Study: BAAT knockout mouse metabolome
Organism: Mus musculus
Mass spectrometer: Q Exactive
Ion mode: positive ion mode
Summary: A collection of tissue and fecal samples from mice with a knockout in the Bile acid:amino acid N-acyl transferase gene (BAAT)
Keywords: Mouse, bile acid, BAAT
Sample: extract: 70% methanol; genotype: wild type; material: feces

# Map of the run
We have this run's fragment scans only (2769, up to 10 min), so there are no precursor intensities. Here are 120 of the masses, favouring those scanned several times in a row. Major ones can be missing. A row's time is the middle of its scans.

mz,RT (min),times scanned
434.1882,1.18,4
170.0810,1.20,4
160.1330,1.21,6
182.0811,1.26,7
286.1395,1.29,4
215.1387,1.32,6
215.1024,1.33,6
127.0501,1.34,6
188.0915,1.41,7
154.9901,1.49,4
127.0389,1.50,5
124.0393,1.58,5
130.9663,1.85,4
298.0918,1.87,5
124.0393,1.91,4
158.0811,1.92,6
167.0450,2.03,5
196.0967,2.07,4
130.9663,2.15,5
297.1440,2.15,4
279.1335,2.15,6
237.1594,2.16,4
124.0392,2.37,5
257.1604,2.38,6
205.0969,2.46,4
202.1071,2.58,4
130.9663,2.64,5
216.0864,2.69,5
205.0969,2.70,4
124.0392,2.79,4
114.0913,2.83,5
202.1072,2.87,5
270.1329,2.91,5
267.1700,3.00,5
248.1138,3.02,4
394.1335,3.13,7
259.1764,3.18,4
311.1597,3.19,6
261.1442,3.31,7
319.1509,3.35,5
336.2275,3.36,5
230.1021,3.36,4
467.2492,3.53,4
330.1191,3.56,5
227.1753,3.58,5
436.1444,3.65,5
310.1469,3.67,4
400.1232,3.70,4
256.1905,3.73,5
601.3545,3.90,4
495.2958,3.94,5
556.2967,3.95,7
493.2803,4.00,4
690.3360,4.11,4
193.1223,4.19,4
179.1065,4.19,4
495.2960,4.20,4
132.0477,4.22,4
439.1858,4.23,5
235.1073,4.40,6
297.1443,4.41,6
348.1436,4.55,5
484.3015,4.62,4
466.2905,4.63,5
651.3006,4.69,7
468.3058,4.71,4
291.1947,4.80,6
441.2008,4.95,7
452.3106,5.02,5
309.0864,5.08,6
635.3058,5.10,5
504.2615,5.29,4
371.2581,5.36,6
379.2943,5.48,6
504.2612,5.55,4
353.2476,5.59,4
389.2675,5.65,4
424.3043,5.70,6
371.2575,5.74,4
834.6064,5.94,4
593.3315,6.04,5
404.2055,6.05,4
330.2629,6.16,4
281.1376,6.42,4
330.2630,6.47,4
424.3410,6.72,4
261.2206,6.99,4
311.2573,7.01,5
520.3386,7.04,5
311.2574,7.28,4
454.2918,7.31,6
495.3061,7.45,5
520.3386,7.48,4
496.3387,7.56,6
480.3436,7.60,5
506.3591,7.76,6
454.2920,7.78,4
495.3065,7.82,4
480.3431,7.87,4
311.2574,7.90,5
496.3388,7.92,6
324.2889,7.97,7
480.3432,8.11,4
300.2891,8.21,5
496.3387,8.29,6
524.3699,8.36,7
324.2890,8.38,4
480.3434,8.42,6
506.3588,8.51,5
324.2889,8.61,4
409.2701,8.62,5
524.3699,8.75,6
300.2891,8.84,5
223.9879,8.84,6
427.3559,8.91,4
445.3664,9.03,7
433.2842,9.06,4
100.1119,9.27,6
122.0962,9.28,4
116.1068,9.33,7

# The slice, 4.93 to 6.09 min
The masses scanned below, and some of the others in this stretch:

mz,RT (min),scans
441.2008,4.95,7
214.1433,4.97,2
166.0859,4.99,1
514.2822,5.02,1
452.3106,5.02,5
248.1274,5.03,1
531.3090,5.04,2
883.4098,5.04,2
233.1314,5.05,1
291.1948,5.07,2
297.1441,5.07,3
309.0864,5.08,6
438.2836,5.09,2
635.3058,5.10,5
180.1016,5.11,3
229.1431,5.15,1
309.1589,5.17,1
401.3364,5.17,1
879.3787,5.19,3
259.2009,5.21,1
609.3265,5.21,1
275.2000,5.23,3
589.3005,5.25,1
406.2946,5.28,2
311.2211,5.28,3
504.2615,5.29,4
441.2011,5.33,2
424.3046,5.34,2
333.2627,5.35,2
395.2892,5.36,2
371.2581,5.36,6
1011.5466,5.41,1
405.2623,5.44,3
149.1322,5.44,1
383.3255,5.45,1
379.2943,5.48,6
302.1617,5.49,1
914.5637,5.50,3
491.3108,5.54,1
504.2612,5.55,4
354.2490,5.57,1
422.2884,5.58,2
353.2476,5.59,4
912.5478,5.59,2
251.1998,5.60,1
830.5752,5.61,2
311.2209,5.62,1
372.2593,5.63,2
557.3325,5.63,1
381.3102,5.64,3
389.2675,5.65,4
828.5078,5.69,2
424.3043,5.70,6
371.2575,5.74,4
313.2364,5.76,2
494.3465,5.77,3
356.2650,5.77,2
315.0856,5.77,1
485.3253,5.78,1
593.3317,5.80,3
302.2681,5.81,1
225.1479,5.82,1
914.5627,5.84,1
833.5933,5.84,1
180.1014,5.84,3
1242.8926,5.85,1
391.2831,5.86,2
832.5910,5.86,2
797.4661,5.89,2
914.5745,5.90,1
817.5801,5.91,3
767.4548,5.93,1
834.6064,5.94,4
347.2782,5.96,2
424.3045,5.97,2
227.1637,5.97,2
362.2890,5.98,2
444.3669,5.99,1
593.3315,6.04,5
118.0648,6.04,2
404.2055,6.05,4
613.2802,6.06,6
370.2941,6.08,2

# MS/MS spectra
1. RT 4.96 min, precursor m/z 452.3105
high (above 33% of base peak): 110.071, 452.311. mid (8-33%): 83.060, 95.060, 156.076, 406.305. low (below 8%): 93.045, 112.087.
C24H42N3O5+; most likely C24H41N3O5 as [M+H]+. No structure assigned. Estimated probability 0.93. Class: Carboxylic acids and derivatives.
Chance of each structure for C24H41N3O5 [M+H]+:
O=C(O)CCCCCCCCCCCCCCCCC(=O)NC(Cc1cnc[nH]1)C(=O)O (in silico) 0.09
O=C(CCCCCCCC1OC1CCCCCCCCO)NC(Cc1cnc[nH]1)C(=O)O (in silico) 0.05
not listed 0.86
Assigned peaks:
m/z 83.060 C4H7N2+
m/z 93.045 C5H5N2+
m/z 95.060 C5H7N2+
m/z 110.071 C5H8N3+
m/z 112.087 C5H10N3+
m/z 156.076 C6H10N3O2+
m/z 406.305 C23H40N3O3+ (loss of CH2O2)
m/z 452.311 precursor

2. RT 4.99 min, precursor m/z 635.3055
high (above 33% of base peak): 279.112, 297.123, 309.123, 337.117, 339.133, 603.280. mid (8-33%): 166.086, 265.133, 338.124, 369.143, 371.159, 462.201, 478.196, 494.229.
C34H43N4O8+; most likely C34H42N4O8 as [M+H]+. No structure assigned. Estimated probability 0.95. Class: Tetrapyrroles and derivatives.
Chance of each structure for C34H42N4O8 [M+H]+:
CCC1=C(C)C(=O)NC1Cc1[nH]c2c(c1C)C(=O)C(C(=O)OC)C2c1[nH]c(CC2NC(=O)C(CCO)=C2C)c(C)c1CCC(=O)O (in silico) 0.07
C=CC1=C(C)C(Cc2[nH]c(C3c4[nH]c(CC5NC(=O)C(C)C5CCO)c(C)c4C(=O)C3C(=O)OC)c(CCC(=O)O)c2C)NC1=O (in silico) 0.03
not listed 0.90
Assigned peaks:
m/z 166.086 C9H12NO2+
m/z 265.133 C17H17N2O+
m/z 279.112 C17H15N2O2+
m/z 297.123 C17H17N2O3+
m/z 309.123 C18H17N2O3+
m/z 337.117 C19H17N2O4+
m/z 338.124 C16H20NO7+
m/z 339.133 C19H19N2O4+
m/z 369.143 C20H21N2O5+
m/z 371.159 C20H23N2O5+
m/z 462.201 C26H28N3O5+
m/z 478.196 C26H28N3O6+
m/z 494.229 C27H32N3O6+
m/z 603.280 C33H39N4O7+ (loss of CH4O)

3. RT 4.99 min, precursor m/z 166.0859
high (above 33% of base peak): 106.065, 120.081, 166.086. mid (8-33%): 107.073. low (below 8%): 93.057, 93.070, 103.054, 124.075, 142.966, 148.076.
Composition C9H12NO2+; not identified further. Estimated probability 1.00.
Assigned peaks:
m/z 93.070 C7H9+ (loss of C2H3NO2)
m/z 103.054 C8H7+ (loss of CH5NO2)
m/z 106.065 C7H8N+ (loss of C2H4O2)
m/z 107.073 C7H9N+•
m/z 120.081 C8H10N+ (loss of CH2O2)
m/z 124.075 C7H10NO+ (loss of C2H2O)
m/z 148.076 C9H10NO+ (loss of H2O)
m/z 166.086 precursor

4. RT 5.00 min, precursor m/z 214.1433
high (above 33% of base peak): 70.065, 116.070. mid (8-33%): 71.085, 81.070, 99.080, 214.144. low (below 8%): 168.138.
C11H20NO3+; most likely C11H19NO3 as [M+H]+. No structure assigned. Estimated probability 0.98. Class: Carboxylic acids and derivatives.
Chance of each structure for C11H19NO3 [M+H]+:
1-(4-methylpentanoyl)pyrrolidine-2-carboxylic acid, CC(C)CCC(=O)N1CCCC1C(=O)O (in silico) 0.11
1-hexanoylpyrrolidine-2-carboxylic acid, CCCCCC(=O)N1CCCC1C(=O)O 0.08
not listed 0.81
Assigned peaks:
m/z 70.065 C4H8N+
m/z 71.085 C5H11+
m/z 81.070 C6H9+
m/z 99.080 C6H11O+
m/z 116.070 C5H10NO2+ (loss of C6H10O)
m/z 168.138 C10H18NO+ (loss of CH2O2)
m/z 214.144 precursor

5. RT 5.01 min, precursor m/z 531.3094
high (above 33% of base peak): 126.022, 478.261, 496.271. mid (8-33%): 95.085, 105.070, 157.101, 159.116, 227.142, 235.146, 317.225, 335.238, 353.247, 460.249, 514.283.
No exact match. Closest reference: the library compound, CC(CCC(=O)O)C1CCC2C3C(O)CC4CC(NCCS(=O)(=O)O)CCC4(C)C3CC(O)C12C ([M+NH4]+ 533.3255), shifted by -2.0157 (-H2). That gives C26H43NO7S ([M+NH4]+). Reads as two fewer hydrogens (one more ring or double bond). The link is tentative.
Assigned peaks:
m/z 95.085 C7H11+
m/z 105.070 C8H9+
m/z 126.022 C2H8NO3S+
m/z 157.101 C12H13+
m/z 159.116 C12H15+
m/z 227.142 C16H19O+
m/z 235.146 C10H23N2O2S+
m/z 335.238 C24H31O+
m/z 460.249 C26H38NO4S+
m/z 478.261 C26H40NO5S+ (loss of 2 H2O + NH3)
m/z 496.271 C26H42NO6S+ (loss of H2O + NH3)
m/z 514.283 C26H44NO7S+ (loss of NH3)

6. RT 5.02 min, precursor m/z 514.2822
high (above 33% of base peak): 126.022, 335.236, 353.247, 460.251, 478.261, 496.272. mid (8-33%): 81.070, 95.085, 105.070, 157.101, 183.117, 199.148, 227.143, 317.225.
Appears at about the same time as scan 5, and the two masses fit one molecule, C26H43NO7S, as [M+NH4]+ there and [M+H]+ here. So this ion is probably C26H44NO7S+.
Assigned peaks:
m/z 81.070 C6H9+
m/z 95.085 C7H11+
m/z 105.070 C8H9+
m/z 126.022 C2H8NO3S+
m/z 157.101 C12H13+
m/z 183.117 C14H15+
m/z 199.148 C15H19+
m/z 227.143 C16H19O+
m/z 317.225 C24H29+
m/z 335.236 C24H31O+
m/z 353.247 C24H33O2+
m/z 460.251 C26H38NO4S+ (loss of 3 H2O)
m/z 478.261 C26H40NO5S+ (loss of 2 H2O)
m/z 496.272 C26H42NO6S+ (loss of H2O)

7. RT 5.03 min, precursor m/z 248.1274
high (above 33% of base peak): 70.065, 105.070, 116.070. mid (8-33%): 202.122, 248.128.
C14H17NO3, [M+H]+, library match (level 2). SMILES O=C(O)C1CCCN1C(=O)CCc1ccccc1.
Assigned peaks:
m/z 70.065 C4H8N+ pyrrolinium (proline/pyrrolidine immonium)
m/z 105.070 C8H9+
m/z 116.070 C5H10NO2+
m/z 202.122 C13H16NO+ (loss of CH2O2)
m/z 248.128 precursor

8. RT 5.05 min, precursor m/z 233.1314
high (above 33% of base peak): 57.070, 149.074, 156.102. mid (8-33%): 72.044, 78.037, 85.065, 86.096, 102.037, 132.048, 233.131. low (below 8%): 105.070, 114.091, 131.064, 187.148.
C10H21N2O2S+; most likely C10H20N2O2S as [M+H]+. No structure assigned. Estimated probability 0.97. Class: Carboxylic acids and derivatives.
Chance of each structure for C10H20N2O2S [M+H]+:
CCC(C)C(=O)NCCC(=O)NCCS (in silico) 0.15
not listed 0.85
Assigned peaks:
m/z 57.070 C4H9+
m/z 72.044 C3H6NO+
m/z 78.037 C2H8NS+
m/z 85.065 C5H9O+
m/z 86.096 C5H12N+
m/z 102.037 C4H8NS+
m/z 105.070 C8H9+
m/z 114.091 C6H12NO+
m/z 131.064 C5H11N2S+
m/z 132.048 C5H10NOS+
m/z 149.074 C5H13N2OS+ (loss of C5H8O)
m/z 156.102 C8H14NO2+ (loss of C2H7NS)
m/z 233.131 precursor

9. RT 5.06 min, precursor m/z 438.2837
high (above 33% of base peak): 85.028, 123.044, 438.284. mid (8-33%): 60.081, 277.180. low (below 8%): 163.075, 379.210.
Fragments are those of a acylcarnitine. Mass fits CAR 17:4;O2, C24H39NO6, as [M+H]+.
Assigned peaks:
m/z 60.081 C3H10N+
m/z 85.028 C4H5O2+
m/z 123.044 C7H7O2+
m/z 163.075 C10H11O2+
m/z 277.180 C17H25O3+
m/z 379.210 C21H31O6+ (loss of C3H9N)
m/z 438.284 precursor

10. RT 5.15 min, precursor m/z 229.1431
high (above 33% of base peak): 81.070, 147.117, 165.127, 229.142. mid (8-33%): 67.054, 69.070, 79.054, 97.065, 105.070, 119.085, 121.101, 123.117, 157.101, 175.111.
Lipid FA 12:2;O2 (C12H20O4, [M+H]+), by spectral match. Only the carbons, unsaturation and extra oxygens of the chain are known. (fatty acid).
Assigned peaks:
m/z 67.054 C5H7+
m/z 69.070 C5H9+
m/z 79.054 C6H7+
m/z 81.070 C6H9+
m/z 97.065 C6H9O+
m/z 105.070 C8H9+
m/z 119.085 C9H11+
m/z 121.101 C9H13+
m/z 123.117 C9H15+
m/z 147.117 C11H15+
m/z 157.101 C12H13+
m/z 165.127 C11H17O+ (loss of CH2O2 + H2O)
m/z 175.111 C12H15O+ (loss of 3 H2O)
m/z 229.142 precursor

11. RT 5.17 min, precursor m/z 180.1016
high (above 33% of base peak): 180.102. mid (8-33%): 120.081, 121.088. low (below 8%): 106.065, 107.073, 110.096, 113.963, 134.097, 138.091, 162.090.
Composition C10H14NO2+; not identified further. Estimated probability 1.00. Class: Pyridines and derivatives.
Assigned peaks:
m/z 106.065 C7H8N+ (loss of C3H6O2)
m/z 110.096 C7H12N+ (loss of C3H2O2)
m/z 120.081 C8H10N+ (loss of C2H4O2)
m/z 121.088 C8H11N+•
m/z 134.097 C9H12N+ (loss of CH2O2)
m/z 138.091 C8H12NO+ (loss of C2H2O)
m/z 162.090 C10H12NO+ (loss of H2O)
m/z 180.102 precursor

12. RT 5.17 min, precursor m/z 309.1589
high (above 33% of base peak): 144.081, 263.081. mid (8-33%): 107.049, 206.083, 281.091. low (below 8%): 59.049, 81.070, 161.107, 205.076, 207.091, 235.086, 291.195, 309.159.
C19H21N2O2+; most likely C19H20N2O2 as [M+H]+. No structure assigned. Estimated probability 0.96. Class: Indoles and derivatives.
Chance of each structure for C19H20N2O2 [M+H]+:
3-(4-hydroxyphenyl)-N-[2-(1H-indol-3-yl)ethyl]propanamide, O=C(CCc1ccc(O)cc1)NCCc1c[nH]c2ccccc12 (in silico) 0.17
not listed 0.83
Assigned peaks:
m/z 59.049 C3H7O+
m/z 81.070 C6H9+
m/z 107.049 C7H7O+
m/z 144.081 C10H10N+
m/z 161.107 C10H13N2+
m/z 205.076 C14H9N2+
m/z 206.083 C14H10N2+•
m/z 207.091 C14H11N2+
m/z 235.086 C15H11N2O+ (loss of C4H10O)
m/z 309.159 precursor

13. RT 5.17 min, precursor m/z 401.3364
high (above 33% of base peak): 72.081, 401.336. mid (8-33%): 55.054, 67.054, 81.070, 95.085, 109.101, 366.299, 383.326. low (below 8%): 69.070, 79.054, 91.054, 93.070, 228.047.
C22H45N2O4+; most likely C22H44N2O4 as [M+H]+. No structure assigned. Estimated probability 0.89.
Assigned peaks:
m/z 55.054 C4H7+
m/z 67.054 C5H7+
m/z 69.070 C5H9+
m/z 72.081 C4H10N+
m/z 79.054 C6H7+
m/z 81.070 C6H9+
m/z 91.054 C7H7+
m/z 93.070 C7H9+
m/z 95.085 C7H11+
m/z 109.101 C8H13+
m/z 366.299 C22H40NO3+ (loss of H2O + NH3)
m/z 383.326 C22H43N2O3+ (loss of H2O)
m/z 401.336 precursor

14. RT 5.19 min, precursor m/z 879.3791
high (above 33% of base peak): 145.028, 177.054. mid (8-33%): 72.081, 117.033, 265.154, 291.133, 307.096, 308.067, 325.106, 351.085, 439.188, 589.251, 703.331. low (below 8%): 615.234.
C48H55N4O12+; most likely C48H54N4O12 as [M+H]+. No structure assigned. Estimated probability 0.95.
Chance of each structure for C48H54N4O12 [M+H]+:
COc1cc(C=CC(=O)NCCCCNC(=O)C=Cc2cc(OC)c3c(c2)C(C(=O)NCCCCNC(=O)C=Cc2ccc(O)c(OC)c2)C(c2ccc(O)c(OC)c2)O3)ccc1O (in silico) 0.14
not listed 0.86
Assigned peaks:
m/z 72.081 C4H10N+
m/z 117.033 C8H5O+
m/z 145.028 C9H5O2+
m/z 177.054 C10H9O3+
m/z 265.154 C14H21N2O3+
m/z 291.133 C15H19N2O4+
m/z 307.096 C19H15O4+
m/z 308.067 C16H10N3O4+
m/z 325.106 C19H17O5+
m/z 351.085 C20H15O6+
m/z 615.234 C34H35N2O9+
m/z 703.331 C38H47N4O9+

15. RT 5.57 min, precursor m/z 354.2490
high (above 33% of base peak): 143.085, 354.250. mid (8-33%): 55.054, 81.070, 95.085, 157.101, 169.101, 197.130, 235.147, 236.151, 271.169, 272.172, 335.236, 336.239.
Best ion formula, uncertain: C24H33O2+. The selected precursor is its M+1 isotope peak. Estimated probability 0.86.

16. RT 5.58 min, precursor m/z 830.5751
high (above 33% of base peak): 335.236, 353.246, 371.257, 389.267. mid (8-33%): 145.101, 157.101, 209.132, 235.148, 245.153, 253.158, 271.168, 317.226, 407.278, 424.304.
Tentatively 3-alpha-7-beta-12-keto, CC(CCC(=O)O)C1CCC2C3C(O)CC4CC(O)CCC4(C)C3CC(=O)C12C (C24H38O5, [2M+NH4]+). Estimated probability 0.57. Class: Steroids and steroid derivatives. This ion alone may not settle the call.
Assigned peaks:
m/z 145.101 C11H13+
m/z 157.101 C12H13+
m/z 209.132 C16H17+
m/z 235.148 C18H19+
m/z 245.153 C16H21O2+
m/z 253.158 C18H21O+
m/z 271.168 C18H23O2+
m/z 317.226 C24H29+
m/z 335.236 C24H31O+
m/z 353.246 C24H33O2+
m/z 371.257 C24H35O3+
m/z 389.267 C24H37O4+
m/z 407.278 C24H39O5+
m/z 424.304 C24H42NO5+

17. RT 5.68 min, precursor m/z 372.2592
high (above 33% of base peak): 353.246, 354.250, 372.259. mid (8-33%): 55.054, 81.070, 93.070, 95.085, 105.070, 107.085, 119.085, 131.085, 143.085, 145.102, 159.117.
C24H35O3+; most likely C24H38O5 as [M+H-2H2O]+. No structure assigned. Estimated probability 0.76. Class: Steroids and steroid derivatives. The selected precursor is its M+1 isotope peak.

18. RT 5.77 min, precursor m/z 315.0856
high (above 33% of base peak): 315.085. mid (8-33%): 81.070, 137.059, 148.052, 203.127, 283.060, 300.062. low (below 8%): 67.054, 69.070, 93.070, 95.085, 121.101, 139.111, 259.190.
C17H15O6+; most likely C17H14O6 as [M+H]+. No structure assigned. Estimated probability 0.75.
Chance of each structure for C17H14O6 [M+H]+:
COc1ccc(C=C2Oc3c(ccc(O)c3O)C2=O)c(OC)c1 0.05
COc1ccc(C=C2Oc3c(ccc(O)c3O)C2=O)cc1OC 0.05
COc1ccc(-c2coc3c(O)c(O)ccc3c2=O)cc1OC 0.03
not listed 0.87
Assigned peaks:
m/z 67.054 C5H7+
m/z 69.070 C5H9+
m/z 81.070 C6H9+
m/z 93.070 C7H9+
m/z 137.059 C8H9O2+
m/z 148.052 C9H8O2+•
m/z 283.060 C16H11O5+ (loss of CH4O)
m/z 300.062 C16H12O6+•
m/z 315.085 precursor

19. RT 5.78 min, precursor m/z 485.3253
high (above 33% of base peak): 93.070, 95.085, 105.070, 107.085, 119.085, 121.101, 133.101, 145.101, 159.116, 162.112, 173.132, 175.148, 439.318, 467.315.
Losses from the precursor: H2O to 467.315. Small ions: 173.132 C13H17+, 162.112 C7H16NO3+, 159.116 C12H15+, 145.101 C11H13+, 133.101 C10H13+, 121.101 C9H13+, 119.085 C9H11+, 107.085 C8H11+, 105.070 C8H9+, 95.085 C7H11+, 93.070 C7H9+. No confident formula. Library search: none.

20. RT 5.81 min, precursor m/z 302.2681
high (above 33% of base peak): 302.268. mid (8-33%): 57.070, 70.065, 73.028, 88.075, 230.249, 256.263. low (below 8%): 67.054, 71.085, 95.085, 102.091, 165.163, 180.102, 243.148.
C17H36NO3+; most likely C17H35NO3 as [M+H]+. No structure assigned. Estimated probability 0.75.
Assigned peaks:
m/z 57.070 C4H9+
m/z 67.054 C5H7+
m/z 70.065 C4H8N+
m/z 71.085 C5H11+
m/z 73.028 C3H5O2+
m/z 88.075 C4H10NO+
m/z 95.085 C7H11+
m/z 102.091 C5H12NO+
m/z 165.163 C12H21+
m/z 256.263 C16H34NO+ (loss of CH2O2)
m/z 302.268 precursor

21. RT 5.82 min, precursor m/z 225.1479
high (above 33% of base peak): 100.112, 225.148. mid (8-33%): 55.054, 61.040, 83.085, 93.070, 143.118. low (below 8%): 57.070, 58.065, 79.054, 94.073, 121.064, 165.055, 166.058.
Best ion formula, uncertain: C13H21O3+. This scan alone may not settle the call.

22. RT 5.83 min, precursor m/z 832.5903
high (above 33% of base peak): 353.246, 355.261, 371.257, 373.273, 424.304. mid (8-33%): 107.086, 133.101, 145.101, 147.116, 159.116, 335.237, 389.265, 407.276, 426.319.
Best ion formula, uncertain: C48H82NO10+. Estimated probability 0.82. Class: Steroids and steroid derivatives.
Assigned peaks:
m/z 107.086 C8H11+
m/z 133.101 C10H13+
m/z 145.101 C11H13+
m/z 147.116 C11H15+
m/z 159.116 C12H15+
m/z 335.237 C24H31O+
m/z 353.246 C24H33O2+
m/z 355.261 C24H35O2+
m/z 371.257 C24H35O3+
m/z 373.273 C24H37O3+
m/z 424.304 C24H42NO5+
m/z 426.319 C24H44NO5+

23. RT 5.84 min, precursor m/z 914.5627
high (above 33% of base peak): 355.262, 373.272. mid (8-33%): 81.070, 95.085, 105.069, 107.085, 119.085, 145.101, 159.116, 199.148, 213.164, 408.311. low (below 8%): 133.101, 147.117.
Small ions: 159.116 C12H15+, 147.117 C11H15+, 145.101 C11H13+, 133.101 C10H13+, 119.085 C9H11+, 107.085 C8H11+, 105.069 C8H9+, 95.085 C7H11+, 81.070 C6H9+. No confident formula. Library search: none.

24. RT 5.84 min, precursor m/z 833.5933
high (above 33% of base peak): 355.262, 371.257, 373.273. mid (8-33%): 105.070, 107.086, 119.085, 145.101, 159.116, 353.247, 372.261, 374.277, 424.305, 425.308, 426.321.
Best ion formula, uncertain: C48H82NO10+. The selected precursor is its M+1 isotope peak. Estimated probability 0.80.

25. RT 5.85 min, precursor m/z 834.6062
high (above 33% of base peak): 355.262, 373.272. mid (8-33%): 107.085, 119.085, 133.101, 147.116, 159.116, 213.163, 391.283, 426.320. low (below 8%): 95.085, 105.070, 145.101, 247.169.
Tentatively cholic acid, CC(CCC(=O)O)C1CCC2C3C(O)CC4CC(O)CCC4(C)C3CC(O)C12C (C24H40O5, [2M+NH4]+). Estimated probability 0.53. Class: Steroids and steroid derivatives. This ion alone may not settle the call.
Assigned peaks:
m/z 95.085 C7H11+
m/z 105.070 C8H9+
m/z 107.085 C8H11+
m/z 119.085 C9H11+
m/z 133.101 C10H13+
m/z 145.101 C11H13+
m/z 147.116 C11H15+
m/z 159.116 C12H15+
m/z 213.163 C16H21+
m/z 247.169 C16H23O2+
m/z 355.262 C24H35O2+
m/z 373.272 C24H37O3+
m/z 391.283 C24H39O4+
m/z 426.320 C24H44NO5+

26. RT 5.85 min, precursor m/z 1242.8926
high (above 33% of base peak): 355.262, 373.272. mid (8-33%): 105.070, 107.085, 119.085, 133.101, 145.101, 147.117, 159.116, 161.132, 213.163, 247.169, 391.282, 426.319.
Small ions: 161.132 C12H17+, 159.116 C12H15+, 147.117 C11H15+, 145.101 C11H13+, 133.101 C10H13+, 119.085 C9H11+, 107.085 C8H11+, 105.070 C8H9+. No confident formula. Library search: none.

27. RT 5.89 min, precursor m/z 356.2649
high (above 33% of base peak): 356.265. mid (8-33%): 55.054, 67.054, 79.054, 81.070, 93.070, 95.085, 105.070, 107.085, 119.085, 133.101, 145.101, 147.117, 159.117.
Best ion formula, uncertain: C24H35O2+. The selected precursor is its M+1 isotope peak. Estimated probability 0.84.

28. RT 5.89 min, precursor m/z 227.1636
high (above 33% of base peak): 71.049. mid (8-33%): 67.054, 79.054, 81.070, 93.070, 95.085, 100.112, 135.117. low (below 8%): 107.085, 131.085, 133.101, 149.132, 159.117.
Tentatively the lipid FA 12:2;O methyl ester (C13H22O3, [M+H]+). Estimated probability 0.59.
Assigned peaks:
m/z 67.054 C5H7+
m/z 71.049 C4H7O+
m/z 79.054 C6H7+
m/z 81.070 C6H9+
m/z 93.070 C7H9+
m/z 95.085 C7H11+
m/z 107.085 C8H11+
m/z 131.085 C10H11+
m/z 133.101 C10H13+
m/z 135.117 C10H15+ (loss of C3H8O3)
m/z 149.132 C11H17+ (loss of C2H6O3)
m/z 159.117 C12H15+

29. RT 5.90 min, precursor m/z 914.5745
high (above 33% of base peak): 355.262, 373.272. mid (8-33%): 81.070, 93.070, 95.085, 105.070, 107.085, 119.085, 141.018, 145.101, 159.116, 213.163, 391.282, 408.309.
Small ions: 159.116 C12H15+, 145.101 C11H13+, 119.085 C9H11+, 107.085 C8H11+, 105.070 C8H9+, 95.085 C7H11+, 93.070 C7H9+, 81.070 C6H9+. No confident formula. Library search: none.

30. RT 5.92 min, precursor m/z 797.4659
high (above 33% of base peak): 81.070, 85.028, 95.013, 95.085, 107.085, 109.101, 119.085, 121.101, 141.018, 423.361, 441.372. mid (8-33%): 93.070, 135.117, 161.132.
Tentatively Soyasaponin III, CC1(C)CC(O)C2(C)CCC3(C)C(=CCC4C5(C)CCC(OC6OC(C(=O)O)C(O)C(O)C6OC6OC(CO)C(O)C(O)C6O)C(C)(CO)C5CCC43C)C2C1 or a related isomer (C42H68O14, [M+H]+). Estimated probability 0.52.
Chance of each structure for C42H68O14 [M+H]+:
Soyasaponin III, CC1(C)CC(O)C2(C)CCC3(C)C(=CCC4C5(C)CCC(OC6OC(C(=O)O)C(O)C(O)C6OC6OC(CO)C(O)C(O)C6O)C(C)(CO)C5CCC43C)C2C1 0.29
not listed 0.71
Assigned peaks:
m/z 81.070 C6H9+
m/z 85.028 C4H5O2+
m/z 93.070 C7H9+
m/z 95.013 C5H3O2+
m/z 95.085 C7H11+
m/z 107.085 C8H11+
m/z 109.101 C8H13+
m/z 119.085 C9H11+
m/z 121.101 C9H13+
m/z 135.117 C10H15+
m/z 141.018 C6H5O4+
m/z 161.132 C12H17+
m/z 423.361 C30H47O+
m/z 441.372 C30H49O2+

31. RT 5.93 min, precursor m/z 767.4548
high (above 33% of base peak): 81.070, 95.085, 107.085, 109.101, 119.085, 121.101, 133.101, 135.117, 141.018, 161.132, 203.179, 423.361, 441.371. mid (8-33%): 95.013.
[M+H]+ of C41H66O13; probably Soyasaponin IV, CC1(C)CC(O)C2(C)CCC3(C)C(=CCC4C5(C)CCC(OC6OC(C(=O)O)C(O)C(O)C6OC6OCC(O)C(O)C6O)C(C)(CO)C5CCC43C)C2C1 or a near isomer. Estimated probability 0.90. Class: Prenol lipids.
Chance of each structure for C41H66O13 [M+H]+:
Soyasaponin IV, CC1(C)CC(O)C2(C)CCC3(C)C(=CCC4C5(C)CCC(OC6OC(C(=O)O)C(O)C(O)C6OC6OCC(O)C(O)C6O)C(C)(CO)C5CCC43C)C2C1 0.18
not listed 0.82
Assigned peaks:
m/z 81.070 C6H9+
m/z 95.013 C5H3O2+
m/z 95.085 C7H11+
m/z 107.085 C8H11+
m/z 109.101 C8H13+
m/z 119.085 C9H11+
m/z 121.101 C9H13+
m/z 133.101 C10H13+
m/z 135.117 C10H15+
m/z 141.018 C6H5O4+
m/z 161.132 C12H17+
m/z 203.179 C15H23+
m/z 423.361 C30H47O+
m/z 441.371 C30H49O2+

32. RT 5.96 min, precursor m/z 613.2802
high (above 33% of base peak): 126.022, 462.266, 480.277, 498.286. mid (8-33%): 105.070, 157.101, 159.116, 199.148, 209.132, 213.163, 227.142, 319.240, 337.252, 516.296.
Composition C26H49N2O10S2+; not identified further. Estimated probability 0.97. Class: Steroids and steroid derivatives.
Assigned peaks:
m/z 105.070 C8H9+
m/z 126.022 C2H8NO3S+
m/z 157.101 C12H13+
m/z 159.116 C12H15+
m/z 199.148 C15H19+
m/z 213.163 C16H21+
m/z 227.142 C16H19O+
m/z 516.296 C26H46NO7S+ (loss of H3NO3S)

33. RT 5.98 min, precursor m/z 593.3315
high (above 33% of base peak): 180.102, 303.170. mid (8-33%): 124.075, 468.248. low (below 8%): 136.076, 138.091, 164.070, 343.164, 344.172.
Likely Urobilinogen, CCC1=C(C)C(Cc2[nH]c(Cc3[nH]c(CC4NC(=O)C(C)=C4CC)c(C)c3CCC(=O)O)c(CCC(=O)O)c2C)NC1=O (C33H44N4O6, [M+H]+). Estimated probability 0.71. Class: Tetrapyrroles and derivatives.
Chance of each structure for C33H44N4O6 [M+H]+:
Urobilinogen, CCC1=C(C)C(Cc2[nH]c(Cc3[nH]c(CC4NC(=O)C(C)=C4CC)c(C)c3CCC(=O)O)c(CCC(=O)O)c2C)NC1=O 0.71
CCC1=C(C)C(Cc2[nH]c(Cc3[nH]c(CC4NC(=O)C(CC)=C4C)c(C)c3CCC(=O)O)c(CCC(=O)O)c2C)NC1=O 0.06
not listed 0.23
Assigned peaks:
m/z 124.075 C7H10NO+
m/z 136.076 C8H10NO+
m/z 138.091 C8H12NO+
m/z 164.070 C9H10NO2+
m/z 180.102 C10H14NO2+
m/z 303.170 C17H23N2O3+
m/z 343.164 C19H23N2O4+
m/z 468.248 C26H34N3O5+

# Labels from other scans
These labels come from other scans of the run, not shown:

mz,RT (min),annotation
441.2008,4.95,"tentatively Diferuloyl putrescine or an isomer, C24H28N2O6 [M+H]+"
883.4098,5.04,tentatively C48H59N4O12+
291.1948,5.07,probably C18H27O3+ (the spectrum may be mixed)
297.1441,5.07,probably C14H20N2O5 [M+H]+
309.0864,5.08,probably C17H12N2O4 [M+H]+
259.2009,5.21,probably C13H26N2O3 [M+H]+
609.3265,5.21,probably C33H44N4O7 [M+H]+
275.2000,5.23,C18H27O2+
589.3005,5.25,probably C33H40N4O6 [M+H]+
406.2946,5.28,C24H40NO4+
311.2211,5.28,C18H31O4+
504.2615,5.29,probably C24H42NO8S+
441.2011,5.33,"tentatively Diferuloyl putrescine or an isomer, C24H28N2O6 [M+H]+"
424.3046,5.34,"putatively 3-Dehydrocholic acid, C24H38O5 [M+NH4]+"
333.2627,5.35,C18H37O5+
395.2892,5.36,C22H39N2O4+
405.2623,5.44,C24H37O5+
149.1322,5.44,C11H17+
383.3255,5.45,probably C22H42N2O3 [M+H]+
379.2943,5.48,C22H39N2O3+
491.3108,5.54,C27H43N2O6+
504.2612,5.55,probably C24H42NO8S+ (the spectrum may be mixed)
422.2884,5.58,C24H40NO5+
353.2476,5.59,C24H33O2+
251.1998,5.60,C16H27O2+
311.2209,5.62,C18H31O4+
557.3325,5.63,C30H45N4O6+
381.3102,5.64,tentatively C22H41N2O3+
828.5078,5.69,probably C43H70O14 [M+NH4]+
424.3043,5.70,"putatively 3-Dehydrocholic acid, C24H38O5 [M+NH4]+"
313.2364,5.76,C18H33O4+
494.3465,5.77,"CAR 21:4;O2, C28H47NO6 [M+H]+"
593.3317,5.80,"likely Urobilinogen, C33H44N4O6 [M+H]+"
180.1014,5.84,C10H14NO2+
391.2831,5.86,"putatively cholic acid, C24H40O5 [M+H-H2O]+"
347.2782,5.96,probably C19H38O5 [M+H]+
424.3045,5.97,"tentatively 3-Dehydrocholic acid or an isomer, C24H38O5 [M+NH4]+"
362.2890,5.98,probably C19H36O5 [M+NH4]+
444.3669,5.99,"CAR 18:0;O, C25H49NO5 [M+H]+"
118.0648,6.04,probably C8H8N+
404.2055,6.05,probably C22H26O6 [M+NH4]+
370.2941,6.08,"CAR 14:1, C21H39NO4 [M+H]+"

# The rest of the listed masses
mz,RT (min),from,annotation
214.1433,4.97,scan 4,probably C11H19NO3 [M+H]+
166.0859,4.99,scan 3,C9H12NO2+
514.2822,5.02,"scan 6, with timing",probably [M+H]+ of the molecule that gives 531.3090 (C26H43NO7S)
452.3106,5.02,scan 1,probably C24H41N3O5 [M+H]+
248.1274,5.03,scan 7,"putatively O=C(O)C1CCCN1C(=O)CCc1ccccc1, C14H17NO3 [M+H]+"
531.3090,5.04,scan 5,probably C26H43NO7S [M+NH4]+
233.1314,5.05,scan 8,probably C10H20N2O2S [M+H]+
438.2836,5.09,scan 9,"CAR 17:4;O2, C24H39NO6 [M+H]+"
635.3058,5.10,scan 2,probably C34H42N4O8 [M+H]+
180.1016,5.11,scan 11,C10H14NO2+
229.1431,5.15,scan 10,"putatively FA 12:2;O2, C12H20O4 [M+H]+"
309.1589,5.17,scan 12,probably C19H20N2O2 [M+H]+
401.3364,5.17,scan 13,probably C22H44N2O4 [M+H]+
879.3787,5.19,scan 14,probably C48H54N4O12 [M+H]+
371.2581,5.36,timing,probably [M+H-2H2O]+ of the molecule that gives 424.3046 (putatively 3-Dehydrocholic acid)
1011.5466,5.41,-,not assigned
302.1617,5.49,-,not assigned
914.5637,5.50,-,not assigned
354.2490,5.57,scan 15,perhaps an isotope peak of C24H33O2+
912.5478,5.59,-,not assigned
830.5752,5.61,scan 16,"tentatively 3-alpha-7-beta-12-keto, C24H38O5 [2M+NH4]+"
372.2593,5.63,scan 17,perhaps an isotope peak of C24H35O3+
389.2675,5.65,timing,probably [M+H-H2O]+ of the molecule that gives 424.3043 (putatively 3-Dehydrocholic acid)
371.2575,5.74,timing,probably [M+H-2H2O]+ of the molecule that gives 424.3043 (putatively 3-Dehydrocholic acid)
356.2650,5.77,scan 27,perhaps an isotope peak of C24H35O2+
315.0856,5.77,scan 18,probably C17H14O6 [M+H]+
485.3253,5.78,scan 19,not assigned
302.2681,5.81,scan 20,probably C17H35NO3 [M+H]+
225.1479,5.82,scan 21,tentatively C13H21O3+
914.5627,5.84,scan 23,not assigned
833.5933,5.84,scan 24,perhaps an isotope peak of C48H82NO10+
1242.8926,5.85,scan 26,not assigned
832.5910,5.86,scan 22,tentatively C48H82NO10+
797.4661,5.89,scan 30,"tentatively Soyasaponin III or an isomer, C42H68O14 [M+H]+"
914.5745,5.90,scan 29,not assigned
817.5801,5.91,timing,probably [2M+H]+ of the molecule that gives 391.2831 (putatively cholic acid)
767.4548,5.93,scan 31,"likely Soyasaponin IV or an isomer, C41H66O13 [M+H]+"
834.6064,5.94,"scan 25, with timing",probably [2M+NH4]+ of the molecule that gives 391.2831 (putatively cholic acid)
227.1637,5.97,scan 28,"tentatively FA 12:2;O methyl ester, C13H22O3 [M+H]+"
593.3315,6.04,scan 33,"likely Urobilinogen, C33H44N4O6 [M+H]+"
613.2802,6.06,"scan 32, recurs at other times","C26H49N2O10S2+ (perhaps background, or a peak's tail)"

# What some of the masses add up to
- At 5.04 min, 2 masses probably come from one molecule, C26H43NO7S: 531.3090 [M+NH4]+ and 514.2822 [M+H]+.
- At 5.34 min, 2 masses probably come from one molecule, putatively 3-Dehydrocholic acid (C24H38O5): 424.3046 [M+NH4]+ and 371.2581 [M+H-2H2O]+.
- At 5.70 min, 3 masses probably come from one molecule, putatively 3-Dehydrocholic acid (C24H38O5): 424.3043 [M+NH4]+, 389.2675 [M+H-H2O]+ and 371.2575 [M+H-2H2O]+.
- At 5.86 min, 3 masses probably come from one molecule, putatively cholic acid (C24H40O5): 391.2831 [M+H-H2O]+, 817.5801 [2M+H]+ and 834.6064 [2M+NH4]+.